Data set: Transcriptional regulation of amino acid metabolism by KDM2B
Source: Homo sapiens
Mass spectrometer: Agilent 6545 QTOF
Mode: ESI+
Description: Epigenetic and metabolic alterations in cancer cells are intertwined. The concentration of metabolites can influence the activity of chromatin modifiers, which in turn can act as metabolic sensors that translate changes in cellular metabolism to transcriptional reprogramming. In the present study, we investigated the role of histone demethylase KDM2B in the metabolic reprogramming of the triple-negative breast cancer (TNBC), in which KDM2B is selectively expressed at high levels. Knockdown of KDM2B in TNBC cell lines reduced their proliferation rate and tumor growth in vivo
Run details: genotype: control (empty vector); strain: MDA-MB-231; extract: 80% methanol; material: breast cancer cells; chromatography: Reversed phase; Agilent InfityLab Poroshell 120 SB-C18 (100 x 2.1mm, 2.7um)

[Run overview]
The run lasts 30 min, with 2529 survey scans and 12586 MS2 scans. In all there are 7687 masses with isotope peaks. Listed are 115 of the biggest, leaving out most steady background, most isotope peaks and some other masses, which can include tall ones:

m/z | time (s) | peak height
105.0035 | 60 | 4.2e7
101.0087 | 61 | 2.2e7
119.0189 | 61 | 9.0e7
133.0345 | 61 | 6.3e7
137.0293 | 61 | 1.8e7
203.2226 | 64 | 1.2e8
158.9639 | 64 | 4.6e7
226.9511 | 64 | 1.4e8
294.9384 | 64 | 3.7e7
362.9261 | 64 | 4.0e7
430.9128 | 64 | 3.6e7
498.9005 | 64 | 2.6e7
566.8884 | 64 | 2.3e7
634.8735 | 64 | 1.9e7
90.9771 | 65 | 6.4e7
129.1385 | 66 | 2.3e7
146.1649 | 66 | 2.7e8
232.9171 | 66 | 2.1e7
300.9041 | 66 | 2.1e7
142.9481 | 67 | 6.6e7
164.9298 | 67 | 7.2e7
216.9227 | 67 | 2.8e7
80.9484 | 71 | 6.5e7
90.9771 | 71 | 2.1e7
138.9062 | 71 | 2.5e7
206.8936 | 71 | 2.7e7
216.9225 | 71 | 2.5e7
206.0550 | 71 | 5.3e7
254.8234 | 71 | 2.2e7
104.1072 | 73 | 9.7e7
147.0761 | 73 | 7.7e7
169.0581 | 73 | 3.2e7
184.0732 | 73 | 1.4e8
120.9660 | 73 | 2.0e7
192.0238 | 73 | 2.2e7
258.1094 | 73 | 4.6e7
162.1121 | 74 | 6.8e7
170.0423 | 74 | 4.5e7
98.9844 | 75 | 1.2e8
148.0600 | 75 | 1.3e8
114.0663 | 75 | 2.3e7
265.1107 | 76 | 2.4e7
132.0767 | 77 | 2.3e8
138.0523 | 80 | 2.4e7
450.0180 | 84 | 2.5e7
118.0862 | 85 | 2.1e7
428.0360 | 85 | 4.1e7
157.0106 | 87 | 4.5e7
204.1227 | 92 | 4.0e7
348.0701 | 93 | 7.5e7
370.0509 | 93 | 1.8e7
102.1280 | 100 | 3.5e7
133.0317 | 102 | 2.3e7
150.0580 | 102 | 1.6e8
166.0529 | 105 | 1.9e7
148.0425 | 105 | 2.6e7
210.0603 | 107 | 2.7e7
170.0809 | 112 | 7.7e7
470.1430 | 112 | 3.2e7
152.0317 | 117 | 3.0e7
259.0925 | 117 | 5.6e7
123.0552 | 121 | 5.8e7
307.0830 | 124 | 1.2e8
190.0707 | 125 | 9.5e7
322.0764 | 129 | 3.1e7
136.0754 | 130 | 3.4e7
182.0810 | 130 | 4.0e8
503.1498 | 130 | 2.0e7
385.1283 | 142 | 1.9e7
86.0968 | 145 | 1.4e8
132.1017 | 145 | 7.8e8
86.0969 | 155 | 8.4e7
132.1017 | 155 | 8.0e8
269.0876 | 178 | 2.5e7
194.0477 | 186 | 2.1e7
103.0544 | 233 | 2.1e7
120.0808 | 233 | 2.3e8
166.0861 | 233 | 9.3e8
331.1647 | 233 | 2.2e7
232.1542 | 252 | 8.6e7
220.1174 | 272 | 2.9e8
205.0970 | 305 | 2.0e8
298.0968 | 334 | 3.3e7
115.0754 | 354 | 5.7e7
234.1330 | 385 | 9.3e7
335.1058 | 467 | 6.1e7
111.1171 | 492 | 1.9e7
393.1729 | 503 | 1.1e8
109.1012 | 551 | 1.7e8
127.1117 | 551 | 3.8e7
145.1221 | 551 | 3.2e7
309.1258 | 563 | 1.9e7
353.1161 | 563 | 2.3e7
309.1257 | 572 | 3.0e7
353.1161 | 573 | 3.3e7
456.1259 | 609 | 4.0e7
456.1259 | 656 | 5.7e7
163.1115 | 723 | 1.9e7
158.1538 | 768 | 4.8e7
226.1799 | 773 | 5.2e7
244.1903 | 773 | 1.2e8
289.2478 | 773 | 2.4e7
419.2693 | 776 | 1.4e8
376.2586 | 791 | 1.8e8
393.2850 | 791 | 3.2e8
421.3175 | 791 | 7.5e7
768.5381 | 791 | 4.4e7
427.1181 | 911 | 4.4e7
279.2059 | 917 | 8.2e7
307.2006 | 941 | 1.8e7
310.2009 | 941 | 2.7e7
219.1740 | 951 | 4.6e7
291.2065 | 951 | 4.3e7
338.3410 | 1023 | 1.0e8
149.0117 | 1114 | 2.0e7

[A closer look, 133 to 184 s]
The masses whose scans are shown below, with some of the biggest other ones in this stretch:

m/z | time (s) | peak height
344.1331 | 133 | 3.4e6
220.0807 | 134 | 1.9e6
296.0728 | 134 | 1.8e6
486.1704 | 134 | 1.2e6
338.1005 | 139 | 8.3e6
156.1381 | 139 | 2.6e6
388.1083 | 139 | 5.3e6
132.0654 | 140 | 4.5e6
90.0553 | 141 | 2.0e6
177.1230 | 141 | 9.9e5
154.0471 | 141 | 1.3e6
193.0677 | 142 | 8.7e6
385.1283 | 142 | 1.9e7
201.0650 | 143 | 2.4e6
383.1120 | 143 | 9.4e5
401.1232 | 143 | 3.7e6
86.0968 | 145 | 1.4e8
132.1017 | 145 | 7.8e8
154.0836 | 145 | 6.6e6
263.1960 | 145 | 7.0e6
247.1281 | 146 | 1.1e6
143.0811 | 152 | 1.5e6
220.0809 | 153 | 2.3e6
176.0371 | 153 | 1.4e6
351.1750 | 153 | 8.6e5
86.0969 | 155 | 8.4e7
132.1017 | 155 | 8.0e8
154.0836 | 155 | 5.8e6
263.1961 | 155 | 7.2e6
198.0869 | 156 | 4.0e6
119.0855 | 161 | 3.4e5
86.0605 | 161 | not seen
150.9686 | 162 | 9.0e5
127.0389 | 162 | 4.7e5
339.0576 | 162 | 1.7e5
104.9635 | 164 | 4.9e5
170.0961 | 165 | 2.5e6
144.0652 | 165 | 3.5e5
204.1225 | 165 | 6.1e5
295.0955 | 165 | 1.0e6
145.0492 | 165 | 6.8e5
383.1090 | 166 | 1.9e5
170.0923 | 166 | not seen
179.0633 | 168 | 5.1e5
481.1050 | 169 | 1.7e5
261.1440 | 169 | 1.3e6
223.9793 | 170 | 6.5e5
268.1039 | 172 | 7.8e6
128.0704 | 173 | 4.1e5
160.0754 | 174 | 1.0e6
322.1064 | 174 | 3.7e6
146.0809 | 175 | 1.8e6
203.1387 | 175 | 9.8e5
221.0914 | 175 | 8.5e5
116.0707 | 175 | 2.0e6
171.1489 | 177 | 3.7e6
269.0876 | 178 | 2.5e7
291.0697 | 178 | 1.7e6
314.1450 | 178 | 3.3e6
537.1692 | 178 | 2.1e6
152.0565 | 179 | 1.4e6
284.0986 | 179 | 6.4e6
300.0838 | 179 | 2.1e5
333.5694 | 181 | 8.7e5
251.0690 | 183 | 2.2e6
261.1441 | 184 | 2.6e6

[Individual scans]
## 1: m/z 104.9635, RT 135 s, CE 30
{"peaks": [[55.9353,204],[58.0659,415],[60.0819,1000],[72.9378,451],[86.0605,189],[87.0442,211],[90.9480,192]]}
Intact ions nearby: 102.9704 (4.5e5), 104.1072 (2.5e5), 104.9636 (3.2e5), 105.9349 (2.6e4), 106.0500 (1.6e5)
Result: Probably not a sample metabolite as such: iron adduct ion, FeCH5O2+. Confidence 0.97.

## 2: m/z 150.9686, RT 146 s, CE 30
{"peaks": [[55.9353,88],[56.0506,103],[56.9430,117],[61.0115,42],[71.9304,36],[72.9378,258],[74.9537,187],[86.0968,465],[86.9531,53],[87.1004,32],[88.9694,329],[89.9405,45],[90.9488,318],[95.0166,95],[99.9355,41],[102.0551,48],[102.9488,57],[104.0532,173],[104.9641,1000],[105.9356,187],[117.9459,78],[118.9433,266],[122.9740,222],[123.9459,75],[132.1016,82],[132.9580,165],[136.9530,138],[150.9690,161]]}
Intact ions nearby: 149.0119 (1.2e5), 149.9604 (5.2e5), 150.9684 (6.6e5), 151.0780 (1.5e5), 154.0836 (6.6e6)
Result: Likely inorganic or metal-containing ion. Confidence 0.80.

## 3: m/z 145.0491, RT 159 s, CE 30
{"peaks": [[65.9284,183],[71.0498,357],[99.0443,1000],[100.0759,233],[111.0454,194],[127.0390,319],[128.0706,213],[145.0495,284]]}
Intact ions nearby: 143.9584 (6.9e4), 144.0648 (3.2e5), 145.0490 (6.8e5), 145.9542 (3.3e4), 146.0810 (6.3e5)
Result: Assigned product ions: 127.0390 C6H7O3+, 99.0443 C5H7O2+, 71.0498 C4H7O+. Composition C6H9O4+; not identified further. May be an in-source fragment. Confidence 1.00.

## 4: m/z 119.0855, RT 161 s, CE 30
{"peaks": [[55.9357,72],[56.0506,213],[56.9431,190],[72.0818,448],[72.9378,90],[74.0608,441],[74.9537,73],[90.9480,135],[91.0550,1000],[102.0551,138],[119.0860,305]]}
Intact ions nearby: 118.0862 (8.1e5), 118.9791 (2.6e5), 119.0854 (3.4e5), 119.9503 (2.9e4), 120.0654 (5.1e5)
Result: Mass differences fit C2H4 to 91.0550. Ion formula probably C9H11+. May be an in-source fragment.

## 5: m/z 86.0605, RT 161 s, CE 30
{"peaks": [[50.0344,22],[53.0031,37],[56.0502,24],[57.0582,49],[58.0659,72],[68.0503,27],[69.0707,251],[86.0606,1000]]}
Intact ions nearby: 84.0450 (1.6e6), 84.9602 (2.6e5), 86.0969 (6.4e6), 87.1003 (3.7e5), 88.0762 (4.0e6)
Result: Mass differences fit H2O to 68.0503, CO to 58.0659. Low-mass fragments fit 56.0502 C3H6N+. No confident formula. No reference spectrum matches.

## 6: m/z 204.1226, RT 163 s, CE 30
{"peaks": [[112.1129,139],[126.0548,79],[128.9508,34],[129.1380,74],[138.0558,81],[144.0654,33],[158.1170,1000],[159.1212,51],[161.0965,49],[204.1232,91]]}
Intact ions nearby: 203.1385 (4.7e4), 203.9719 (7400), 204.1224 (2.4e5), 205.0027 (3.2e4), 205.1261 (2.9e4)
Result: Mass differences fit CH2O2 to 158.1170. Ion formula probably C9H18NO4+. This spectrum alone may not be enough to confirm it.

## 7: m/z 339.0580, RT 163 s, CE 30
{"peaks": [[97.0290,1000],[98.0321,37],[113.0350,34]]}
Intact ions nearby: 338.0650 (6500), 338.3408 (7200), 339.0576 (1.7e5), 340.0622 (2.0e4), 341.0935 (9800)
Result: Likely formula C10H15N2O9P ([M+H]+, ion C10H16N2O9P+). Confidence 0.96. Class: Pyrimidine nucleotides.
Ranked candidates for C10H15N2O9P [M+H]+:
- COP(=O)(O)OCC1OC(n2ccc(=O)[nH]c2=O)C(O)C1O 49%
- not listed 51%

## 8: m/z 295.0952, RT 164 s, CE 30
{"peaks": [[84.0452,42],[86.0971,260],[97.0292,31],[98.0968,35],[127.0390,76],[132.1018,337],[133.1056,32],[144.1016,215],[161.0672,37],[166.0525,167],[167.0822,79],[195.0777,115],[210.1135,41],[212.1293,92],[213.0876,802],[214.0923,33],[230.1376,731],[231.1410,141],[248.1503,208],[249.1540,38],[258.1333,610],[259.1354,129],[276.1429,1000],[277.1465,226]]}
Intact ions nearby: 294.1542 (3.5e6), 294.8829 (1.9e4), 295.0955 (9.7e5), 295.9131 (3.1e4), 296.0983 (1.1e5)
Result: Fragments: 213.0876 C9H13N2O4+, 144.1016 C7H14NO2+, 132.1018 C6H14NO2+, 86.0971 C5H12N+. Likely formula C10H18N2O6S ([M+H]+, ion C10H19N2O6S+). Some main peaks are unassigned, so the spectrum may be mixed.

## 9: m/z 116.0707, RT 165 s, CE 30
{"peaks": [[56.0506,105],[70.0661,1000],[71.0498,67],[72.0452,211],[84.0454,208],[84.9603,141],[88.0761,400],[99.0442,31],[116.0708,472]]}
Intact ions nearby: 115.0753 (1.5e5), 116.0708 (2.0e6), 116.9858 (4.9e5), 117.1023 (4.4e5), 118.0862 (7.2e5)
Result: Mass differences fit CO to 88.0761, CH4O to 84.0454, CH2O2 to 70.0661, C2H4O2 to 56.0506. Assigned product ions: 88.0761 C4H10NO+, 84.0454 C4H6NO+, 72.0452 C3H6NO+, 71.0498 C4H7O+, 70.0661 C4H8N+, 56.0506 C3H6N+. Likely formula C5H9NO2 ([M+H]+, ion C5H10NO2+). Confidence 0.77.

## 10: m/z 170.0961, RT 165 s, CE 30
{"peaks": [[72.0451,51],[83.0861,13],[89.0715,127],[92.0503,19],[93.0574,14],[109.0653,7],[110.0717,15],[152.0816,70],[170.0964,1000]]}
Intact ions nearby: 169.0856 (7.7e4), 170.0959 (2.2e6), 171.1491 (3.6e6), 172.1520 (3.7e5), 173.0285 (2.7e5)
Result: Mass differences fit C6H6 to 92.0503. Composition C12H12N+; not identified further.

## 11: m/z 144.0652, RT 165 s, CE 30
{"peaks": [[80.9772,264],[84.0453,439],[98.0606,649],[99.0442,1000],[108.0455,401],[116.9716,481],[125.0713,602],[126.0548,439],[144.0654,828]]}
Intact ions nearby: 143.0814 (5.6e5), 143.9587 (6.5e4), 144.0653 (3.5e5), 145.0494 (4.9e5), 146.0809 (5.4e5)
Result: Fragments: 99.0442 C5H7O2+, 98.0606 C5H8NO+. Composition C6H10NO3+; not identified further. Confidence 0.99.

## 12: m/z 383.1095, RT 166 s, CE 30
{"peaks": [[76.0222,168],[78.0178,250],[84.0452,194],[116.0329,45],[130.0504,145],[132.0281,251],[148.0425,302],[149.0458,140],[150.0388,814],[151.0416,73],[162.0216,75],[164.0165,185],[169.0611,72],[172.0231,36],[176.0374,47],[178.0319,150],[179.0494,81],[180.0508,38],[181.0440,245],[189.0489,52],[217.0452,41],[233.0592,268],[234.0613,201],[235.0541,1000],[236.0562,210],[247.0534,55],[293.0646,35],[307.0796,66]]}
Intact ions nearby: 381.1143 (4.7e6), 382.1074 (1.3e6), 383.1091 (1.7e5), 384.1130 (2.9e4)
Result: Low-mass fragments fit 169.0611 C7H9N2O3+, 130.0504 C5H8NO3+. No confident formula. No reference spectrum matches.

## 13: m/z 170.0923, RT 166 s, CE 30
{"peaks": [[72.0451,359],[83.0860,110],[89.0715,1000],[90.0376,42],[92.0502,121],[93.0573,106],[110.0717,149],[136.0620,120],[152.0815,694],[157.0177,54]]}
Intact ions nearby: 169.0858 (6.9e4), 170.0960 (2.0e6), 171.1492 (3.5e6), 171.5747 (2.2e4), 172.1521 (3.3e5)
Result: Mass differences fit H2O to 152.0815, C2H4O2 to 110.0717. Ranked ion formulas (unconfirmed): C7H12N3O2+, score 0.78. Top candidate: [M+H]+ of C7H11N3O2. If C7H12N3O2+: assigned product ions: 152.0815 C7H10N3O+, 110.0717 C5H8N3+, 92.0502 C6H6N+, 89.0715 C3H9N2O+, 83.0860 C6H11+, 72.0451 C3H6NO+. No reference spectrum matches.

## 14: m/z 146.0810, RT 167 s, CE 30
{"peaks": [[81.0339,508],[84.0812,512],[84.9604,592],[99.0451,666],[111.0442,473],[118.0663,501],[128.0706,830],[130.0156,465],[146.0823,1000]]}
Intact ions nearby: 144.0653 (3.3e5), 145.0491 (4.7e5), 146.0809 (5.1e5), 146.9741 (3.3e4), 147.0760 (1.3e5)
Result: Mass differences fit H2O to 128.0706, H2O + NH3 to 111.0442. Likely formula C6H11NO3 ([M+H]+, ion C6H12NO3+). Confidence 0.73.
Ranked candidates for C6H11NO3 [M+H]+:
- 2-(aminomethyl)-3,4-dihydro-2H-pyran-3,4-diol, NCC1OC=CC(O)C1O 7%
- adipamic acid, NC(=O)CCCCC(=O)O 4%
- NCC(O)CCC(=O)C=O (in silico) 3%
- not listed 86%

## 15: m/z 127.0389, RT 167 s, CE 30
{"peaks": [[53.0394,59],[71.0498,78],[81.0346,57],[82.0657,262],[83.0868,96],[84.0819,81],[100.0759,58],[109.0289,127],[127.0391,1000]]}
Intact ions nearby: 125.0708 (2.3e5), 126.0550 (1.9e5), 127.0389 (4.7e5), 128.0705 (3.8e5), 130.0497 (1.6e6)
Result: Mass differences fit H2O to 109.0289, CH2O2 to 81.0346, C2H2O3 to 53.0394. Low-mass fragments fit 109.0289 C6H5O2+, 71.0498 C4H7O+. No confident formula. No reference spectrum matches.

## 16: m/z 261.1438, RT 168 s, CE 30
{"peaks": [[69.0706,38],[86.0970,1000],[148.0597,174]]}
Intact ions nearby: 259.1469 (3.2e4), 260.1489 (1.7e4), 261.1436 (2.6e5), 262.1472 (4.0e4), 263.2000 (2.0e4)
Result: Tentatively 2-[[(2S)-2-aminohexanoyl]amino]pentanedioic acid, CCCCC(N)C(=O)NC(CCC(=O)O)C(=O)O or a related isomer (C11H20N2O5, [M+H]+). Confidence 0.53.

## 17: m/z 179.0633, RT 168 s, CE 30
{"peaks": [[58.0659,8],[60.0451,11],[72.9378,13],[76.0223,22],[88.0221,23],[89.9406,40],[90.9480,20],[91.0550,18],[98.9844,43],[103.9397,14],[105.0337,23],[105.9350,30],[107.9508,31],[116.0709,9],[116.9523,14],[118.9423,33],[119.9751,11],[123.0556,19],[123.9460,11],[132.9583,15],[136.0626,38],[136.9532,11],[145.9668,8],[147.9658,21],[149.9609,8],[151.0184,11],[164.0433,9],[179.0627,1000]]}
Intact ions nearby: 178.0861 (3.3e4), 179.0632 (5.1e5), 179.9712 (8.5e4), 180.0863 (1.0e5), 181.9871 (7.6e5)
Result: Likely inorganic or metal-containing ion. Confidence 0.80.

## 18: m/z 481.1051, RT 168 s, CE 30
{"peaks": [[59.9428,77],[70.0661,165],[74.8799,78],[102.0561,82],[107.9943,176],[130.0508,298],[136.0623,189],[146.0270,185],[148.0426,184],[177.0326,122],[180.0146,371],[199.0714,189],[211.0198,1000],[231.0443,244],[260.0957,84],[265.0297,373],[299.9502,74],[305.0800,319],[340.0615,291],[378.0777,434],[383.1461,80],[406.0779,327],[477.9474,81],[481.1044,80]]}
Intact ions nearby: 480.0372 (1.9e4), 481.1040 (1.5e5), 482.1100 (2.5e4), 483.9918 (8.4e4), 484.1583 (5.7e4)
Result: Low-mass fragments fit 136.0623 C5H6N5+, 130.0508 C5H8NO3+. Commonly read as 136.0623 (protonated adenine), though other structures fit. No confident formula. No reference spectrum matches.

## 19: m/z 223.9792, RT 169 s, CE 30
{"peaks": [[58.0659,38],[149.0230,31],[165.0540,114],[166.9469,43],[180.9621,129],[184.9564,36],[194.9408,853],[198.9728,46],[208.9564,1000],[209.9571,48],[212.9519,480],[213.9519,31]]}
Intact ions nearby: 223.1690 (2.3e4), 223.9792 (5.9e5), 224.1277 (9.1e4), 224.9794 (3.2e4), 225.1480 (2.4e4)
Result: Likely inorganic or metal-containing ion. Confidence 0.80.

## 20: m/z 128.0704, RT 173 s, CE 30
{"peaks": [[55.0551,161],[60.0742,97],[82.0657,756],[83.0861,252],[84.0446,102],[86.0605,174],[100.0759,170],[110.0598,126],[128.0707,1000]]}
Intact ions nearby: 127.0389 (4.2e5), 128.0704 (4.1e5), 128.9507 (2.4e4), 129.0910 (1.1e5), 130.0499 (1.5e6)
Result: Fragments: 110.0598 C6H8NO+, 100.0759 C5H10NO+, 86.0605 C4H8NO+, 84.0446 C4H6NO+, 82.0657 C5H8N+, 55.0551 C4H7+. Composition C6H10NO2+; not identified further. Confidence 1.00.

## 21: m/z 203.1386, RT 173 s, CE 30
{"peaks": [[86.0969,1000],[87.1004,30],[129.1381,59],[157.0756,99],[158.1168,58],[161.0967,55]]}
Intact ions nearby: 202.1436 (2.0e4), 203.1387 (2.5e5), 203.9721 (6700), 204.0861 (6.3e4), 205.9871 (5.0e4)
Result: Fragments: 129.1381 C7H17N2+, 86.0969 C5H12N+. Likely formula C9H18N2O3 ([M+H]+, ion C9H19N2O3+). Confidence 0.95.
Ranked candidates for C9H18N2O3 [M+H]+:
- Ala-Ile, CCC(C)C(NC(=O)C(C)N)C(=O)O 23%
- Ala-Leu, CC(C)CC(NC(=O)C(C)N)C(=O)O 4%
- not listed 73%

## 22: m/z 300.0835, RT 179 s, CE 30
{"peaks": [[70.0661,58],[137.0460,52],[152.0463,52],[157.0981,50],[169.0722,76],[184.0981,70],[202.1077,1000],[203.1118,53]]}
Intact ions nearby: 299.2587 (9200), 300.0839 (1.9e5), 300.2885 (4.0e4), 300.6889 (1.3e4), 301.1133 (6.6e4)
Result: Mass differences fit H3PO4 to 202.1077. Low-mass fragments fit 169.0722 C6H9N4O2+, 157.0981 C7H13N2O2+, 152.0463 C6H6N3O2+, 137.0460 C5H5N4O+. Ranked ion formulas (unconfirmed): C9H19NO8P+, score 0.14. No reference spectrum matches.

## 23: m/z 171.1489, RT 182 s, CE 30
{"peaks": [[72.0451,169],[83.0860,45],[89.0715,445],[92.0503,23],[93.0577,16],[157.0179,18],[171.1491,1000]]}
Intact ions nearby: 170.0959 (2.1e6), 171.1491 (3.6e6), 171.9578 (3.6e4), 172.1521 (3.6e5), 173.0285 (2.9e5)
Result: Composition C9H19N2O+; not identified further. Confidence 1.00.

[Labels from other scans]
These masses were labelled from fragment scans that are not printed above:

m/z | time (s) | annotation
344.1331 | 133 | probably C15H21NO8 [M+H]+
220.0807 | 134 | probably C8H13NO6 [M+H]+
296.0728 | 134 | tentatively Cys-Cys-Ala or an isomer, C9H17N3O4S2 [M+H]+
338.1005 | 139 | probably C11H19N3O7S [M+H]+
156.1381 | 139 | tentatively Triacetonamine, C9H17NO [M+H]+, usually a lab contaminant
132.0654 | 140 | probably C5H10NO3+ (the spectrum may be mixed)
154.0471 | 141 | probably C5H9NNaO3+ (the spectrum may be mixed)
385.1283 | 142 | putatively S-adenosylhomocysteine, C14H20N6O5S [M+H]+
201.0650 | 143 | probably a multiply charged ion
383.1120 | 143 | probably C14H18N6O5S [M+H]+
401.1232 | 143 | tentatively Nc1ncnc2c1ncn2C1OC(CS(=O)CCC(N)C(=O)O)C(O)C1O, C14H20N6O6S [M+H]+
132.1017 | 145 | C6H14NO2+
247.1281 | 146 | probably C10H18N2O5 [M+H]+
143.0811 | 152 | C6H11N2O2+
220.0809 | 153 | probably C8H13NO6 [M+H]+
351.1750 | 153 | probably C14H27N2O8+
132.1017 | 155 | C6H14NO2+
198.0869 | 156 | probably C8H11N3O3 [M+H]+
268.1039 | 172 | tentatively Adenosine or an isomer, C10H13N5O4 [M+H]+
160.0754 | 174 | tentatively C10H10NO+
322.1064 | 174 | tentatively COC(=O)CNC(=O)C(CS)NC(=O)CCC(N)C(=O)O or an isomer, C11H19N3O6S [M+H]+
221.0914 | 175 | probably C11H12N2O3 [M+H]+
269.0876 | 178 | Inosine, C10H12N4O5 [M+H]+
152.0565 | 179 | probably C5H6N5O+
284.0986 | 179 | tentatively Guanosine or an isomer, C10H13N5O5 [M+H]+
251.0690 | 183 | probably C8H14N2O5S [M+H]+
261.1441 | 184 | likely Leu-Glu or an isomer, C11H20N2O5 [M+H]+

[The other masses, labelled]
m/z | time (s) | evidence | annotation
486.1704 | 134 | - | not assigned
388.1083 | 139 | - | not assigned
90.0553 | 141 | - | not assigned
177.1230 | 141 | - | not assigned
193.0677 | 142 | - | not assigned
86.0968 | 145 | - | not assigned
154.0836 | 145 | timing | probably [M+Na]+ of the molecule that gives 132.1017 (C6H13NO2)
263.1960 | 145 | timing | probably [2M+H]+ of the molecule that gives 132.1017 (C6H13NO2)
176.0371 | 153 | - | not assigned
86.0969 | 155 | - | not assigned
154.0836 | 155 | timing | probably [M+Na]+ of the molecule that gives 132.1017 (C6H13NO2)
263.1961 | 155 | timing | probably [2M+H]+ of the molecule that gives 132.1017 (C6H13NO2)
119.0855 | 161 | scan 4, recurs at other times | tentatively C9H11+ (perhaps background, or a peak's tail)
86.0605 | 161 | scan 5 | not assigned
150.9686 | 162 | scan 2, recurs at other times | probably an inorganic or metal-containing ion (perhaps background, or a peak's tail)
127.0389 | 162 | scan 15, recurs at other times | not assigned (perhaps background, or a peak's tail)
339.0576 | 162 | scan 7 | probably C10H15N2O9P [M+H]+
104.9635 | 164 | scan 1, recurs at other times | probably an iron adduct ion (perhaps background, or a peak's tail)
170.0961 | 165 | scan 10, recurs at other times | probably C12H12N+ (perhaps background, or a peak's tail)
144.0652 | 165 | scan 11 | C6H10NO3+
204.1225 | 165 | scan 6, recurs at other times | tentatively C9H18NO4+ (perhaps background, or a peak's tail)
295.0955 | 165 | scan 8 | probably C10H18N2O6S [M+H]+ (the spectrum may be mixed)
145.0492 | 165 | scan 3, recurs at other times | C6H9O4+ (perhaps background, or a peak's tail)
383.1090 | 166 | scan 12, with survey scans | probably an isotope peak of 380.1122
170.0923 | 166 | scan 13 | not assigned
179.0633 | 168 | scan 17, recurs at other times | probably an inorganic or metal-containing ion (perhaps background, or a peak's tail)
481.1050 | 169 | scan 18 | not assigned
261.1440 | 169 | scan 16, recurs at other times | tentatively 2-[[(2S)-2-aminohexanoyl]amino]pentanedioic acid or an isomer, C11H20N2O5 [M+H]+ (perhaps background, or a peak's tail)
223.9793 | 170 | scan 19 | probably an inorganic or metal-containing ion
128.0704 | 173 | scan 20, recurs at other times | C6H10NO2+ (perhaps background, or a peak's tail)
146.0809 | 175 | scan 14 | probably C6H11NO3 [M+H]+
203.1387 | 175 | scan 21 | probably C9H18N2O3 [M+H]+
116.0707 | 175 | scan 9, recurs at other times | probably C5H9NO2 [M+H]+ (perhaps background, or a peak's tail)
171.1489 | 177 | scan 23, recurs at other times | C9H19N2O+ (perhaps background, or a peak's tail)
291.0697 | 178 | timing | probably [M+Na]+ of the molecule that gives 269.0876 (Inosine)
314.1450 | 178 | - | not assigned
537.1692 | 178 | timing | probably [2M+H]+ of the molecule that gives 269.0876 (Inosine)
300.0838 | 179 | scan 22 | not assigned
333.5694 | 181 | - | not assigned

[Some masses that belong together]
- At 145 s, 3 masses probably come from one molecule, C6H13NO2: 132.1017 [M+H]+, 154.0836 [M+Na]+ and 263.1960 [2M+H]+.
- At 155 s, 3 masses probably come from one molecule, C6H13NO2: 132.1017 [M+H]+, 154.0836 [M+Na]+ and 263.1961 [2M+H]+.
- At 178 s, 3 masses probably come from one molecule, Inosine (C10H12N4O5): 269.0876 [M+H]+, 291.0697 [M+Na]+ and 537.1692 [2M+H]+.